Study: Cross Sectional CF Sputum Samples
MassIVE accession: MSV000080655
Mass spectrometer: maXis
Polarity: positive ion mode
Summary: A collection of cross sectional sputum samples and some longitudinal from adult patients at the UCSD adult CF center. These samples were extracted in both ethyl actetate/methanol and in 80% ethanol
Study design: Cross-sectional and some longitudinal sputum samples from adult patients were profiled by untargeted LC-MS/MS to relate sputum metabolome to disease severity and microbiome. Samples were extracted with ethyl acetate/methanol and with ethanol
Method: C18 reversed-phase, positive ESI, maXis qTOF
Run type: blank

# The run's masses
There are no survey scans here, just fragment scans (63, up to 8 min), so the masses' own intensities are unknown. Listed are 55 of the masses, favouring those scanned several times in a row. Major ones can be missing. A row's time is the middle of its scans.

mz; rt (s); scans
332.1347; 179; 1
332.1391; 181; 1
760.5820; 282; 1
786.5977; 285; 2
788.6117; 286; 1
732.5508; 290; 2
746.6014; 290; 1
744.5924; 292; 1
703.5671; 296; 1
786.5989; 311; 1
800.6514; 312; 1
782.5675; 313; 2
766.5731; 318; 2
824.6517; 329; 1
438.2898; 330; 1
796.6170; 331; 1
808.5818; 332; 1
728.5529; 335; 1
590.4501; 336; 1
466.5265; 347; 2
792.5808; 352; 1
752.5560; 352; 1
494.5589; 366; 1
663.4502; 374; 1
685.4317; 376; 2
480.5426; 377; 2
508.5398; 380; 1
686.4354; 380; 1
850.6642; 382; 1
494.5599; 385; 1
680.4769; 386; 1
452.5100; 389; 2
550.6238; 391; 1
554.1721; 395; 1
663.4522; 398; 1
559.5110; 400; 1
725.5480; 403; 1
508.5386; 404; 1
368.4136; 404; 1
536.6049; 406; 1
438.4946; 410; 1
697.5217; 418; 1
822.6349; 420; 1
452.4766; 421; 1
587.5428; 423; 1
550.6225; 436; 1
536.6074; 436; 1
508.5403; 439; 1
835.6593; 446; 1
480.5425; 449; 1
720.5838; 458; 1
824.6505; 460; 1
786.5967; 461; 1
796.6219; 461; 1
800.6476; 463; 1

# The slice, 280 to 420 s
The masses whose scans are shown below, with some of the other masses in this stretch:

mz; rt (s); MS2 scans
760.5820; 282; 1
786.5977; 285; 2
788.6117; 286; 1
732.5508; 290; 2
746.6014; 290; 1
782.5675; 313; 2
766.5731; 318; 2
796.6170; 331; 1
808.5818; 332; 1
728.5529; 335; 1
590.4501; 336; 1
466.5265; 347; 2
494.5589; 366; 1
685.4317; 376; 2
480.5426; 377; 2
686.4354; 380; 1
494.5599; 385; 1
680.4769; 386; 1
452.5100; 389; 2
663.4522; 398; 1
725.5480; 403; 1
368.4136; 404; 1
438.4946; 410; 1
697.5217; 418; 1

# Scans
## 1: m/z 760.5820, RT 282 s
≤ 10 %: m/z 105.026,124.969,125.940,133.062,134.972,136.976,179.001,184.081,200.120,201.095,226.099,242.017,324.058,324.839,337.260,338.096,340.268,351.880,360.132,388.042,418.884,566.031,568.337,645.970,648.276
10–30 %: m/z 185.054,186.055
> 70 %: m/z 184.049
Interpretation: Best ion formula, uncertain: C42H83NO8P+. A better scan would help confirm this.

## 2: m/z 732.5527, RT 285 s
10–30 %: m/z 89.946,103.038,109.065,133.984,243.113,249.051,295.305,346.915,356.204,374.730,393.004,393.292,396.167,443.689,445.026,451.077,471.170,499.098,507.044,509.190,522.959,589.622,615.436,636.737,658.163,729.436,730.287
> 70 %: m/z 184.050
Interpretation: Best ion formula, uncertain: C40H79NO8P+.

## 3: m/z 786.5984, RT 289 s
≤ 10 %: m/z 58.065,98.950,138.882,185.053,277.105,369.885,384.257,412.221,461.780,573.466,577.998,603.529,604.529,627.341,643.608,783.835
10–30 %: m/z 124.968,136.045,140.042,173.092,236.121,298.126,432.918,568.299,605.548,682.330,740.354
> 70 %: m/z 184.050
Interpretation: Best ion formula, uncertain: C44H85NO8P+.
Assigned peaks: m/z 605.548 C39H73O4+ (loss of C5H12NO4P) | m/z 604.529 C38H70NO4+ (loss of C6H15O4P) | m/z 573.466 C33H66O5P+ | m/z 277.105 C8H22O8P+ | m/z 58.065 C3H8N+

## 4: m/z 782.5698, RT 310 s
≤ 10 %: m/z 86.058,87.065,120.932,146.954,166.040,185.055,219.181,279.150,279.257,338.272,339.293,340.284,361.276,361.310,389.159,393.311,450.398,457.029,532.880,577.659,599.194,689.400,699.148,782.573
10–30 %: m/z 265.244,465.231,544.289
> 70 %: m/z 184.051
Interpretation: Best ion formula, uncertain: C44H81NO8P+. Class: Glycerophospholipids.
Assigned peaks: m/z 782.573 C44H81NO8P+ precursor | m/z 393.311 C21H46O4P+ | m/z 361.310 C24H41O2+ | m/z 340.284 C20H38NO3+

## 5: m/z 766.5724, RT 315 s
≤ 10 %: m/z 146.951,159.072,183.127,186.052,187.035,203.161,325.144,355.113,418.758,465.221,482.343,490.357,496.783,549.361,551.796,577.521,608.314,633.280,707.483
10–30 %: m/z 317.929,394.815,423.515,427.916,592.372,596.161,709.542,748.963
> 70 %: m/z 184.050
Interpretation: Tentatively the lipid PC 36:3 (C44H82NO8P, [M+H-H2O]+).
Assigned peaks: m/z 709.542 C41H76NO6P+• | m/z 577.521 C37H69O4+ (loss of C7H12NO3P) | m/z 482.343 C27H49NO4P+ | m/z 325.144 C20H21O4+ | m/z 187.035 C4H12O6P+

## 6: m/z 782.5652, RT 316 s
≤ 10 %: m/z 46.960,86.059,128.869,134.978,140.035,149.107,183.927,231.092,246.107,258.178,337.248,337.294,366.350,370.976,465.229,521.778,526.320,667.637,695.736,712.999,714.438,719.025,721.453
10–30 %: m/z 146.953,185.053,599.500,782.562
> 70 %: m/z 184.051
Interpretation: Best ion formula, uncertain: C44H81NO8P+. A better scan would help confirm this.
Assigned peaks: m/z 782.562 C44H81NO8P+ precursor | m/z 599.500 C39H67O4+ (loss of C5H14NO4P)

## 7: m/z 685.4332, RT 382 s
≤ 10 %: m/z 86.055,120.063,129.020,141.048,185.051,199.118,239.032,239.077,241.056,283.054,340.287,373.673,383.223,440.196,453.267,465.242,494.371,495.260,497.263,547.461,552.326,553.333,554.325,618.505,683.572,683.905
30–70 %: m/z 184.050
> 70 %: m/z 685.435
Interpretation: Best ion formula, uncertain: C42H63NaO4P+. Another ion of the same compound would help confirm this.

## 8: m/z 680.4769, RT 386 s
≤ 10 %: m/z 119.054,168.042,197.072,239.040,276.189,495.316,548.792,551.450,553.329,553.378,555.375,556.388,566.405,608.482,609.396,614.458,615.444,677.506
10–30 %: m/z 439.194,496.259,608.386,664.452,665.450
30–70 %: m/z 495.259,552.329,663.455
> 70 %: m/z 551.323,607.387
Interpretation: Best ion formula, uncertain: C42H67NO4P+.

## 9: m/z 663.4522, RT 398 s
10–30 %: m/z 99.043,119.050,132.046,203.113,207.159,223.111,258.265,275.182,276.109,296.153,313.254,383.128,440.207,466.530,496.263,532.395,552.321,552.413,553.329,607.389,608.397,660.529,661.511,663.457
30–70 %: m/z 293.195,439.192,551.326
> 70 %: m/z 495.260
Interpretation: Best ion formula, uncertain: C42H64O4P+. A better scan would help confirm this. Some main peaks are unassigned, so the spectrum may be mixed.

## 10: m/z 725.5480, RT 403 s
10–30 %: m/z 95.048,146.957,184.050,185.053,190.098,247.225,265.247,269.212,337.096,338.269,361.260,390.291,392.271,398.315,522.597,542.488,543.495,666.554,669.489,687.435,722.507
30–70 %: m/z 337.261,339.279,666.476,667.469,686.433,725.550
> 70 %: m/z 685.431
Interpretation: Precursor loses C4H8 to 669.489, C3H9N to 666.476.

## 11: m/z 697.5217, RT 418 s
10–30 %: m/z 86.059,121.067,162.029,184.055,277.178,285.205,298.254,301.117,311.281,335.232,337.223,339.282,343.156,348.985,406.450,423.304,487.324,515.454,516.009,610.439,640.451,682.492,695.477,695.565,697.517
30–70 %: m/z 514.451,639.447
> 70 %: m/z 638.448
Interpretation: Precursor loses C3H9N to 638.448. Fragments with one fitting formula: 86.059 C4H8NO+.

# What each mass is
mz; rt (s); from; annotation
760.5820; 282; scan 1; tentatively C42H83NO8P+
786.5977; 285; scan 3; tentatively C44H85NO8P+
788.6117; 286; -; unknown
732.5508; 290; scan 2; tentatively C40H79NO8P+
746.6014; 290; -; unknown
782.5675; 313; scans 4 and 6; tentatively C44H81NO8P+
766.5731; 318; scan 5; tentatively PC 36:3, C44H82NO8P [M+H-H2O]+
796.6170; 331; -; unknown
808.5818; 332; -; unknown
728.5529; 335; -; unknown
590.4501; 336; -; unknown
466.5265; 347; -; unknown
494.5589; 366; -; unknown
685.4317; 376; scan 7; tentatively C42H63NaO4P+
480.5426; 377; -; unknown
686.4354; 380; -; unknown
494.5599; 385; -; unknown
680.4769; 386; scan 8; tentatively C42H67NO4P+
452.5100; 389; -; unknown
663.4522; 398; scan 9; tentatively C42H64O4P+ (the spectrum may be mixed)
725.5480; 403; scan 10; unknown
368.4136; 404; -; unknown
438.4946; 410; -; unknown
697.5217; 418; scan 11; unknown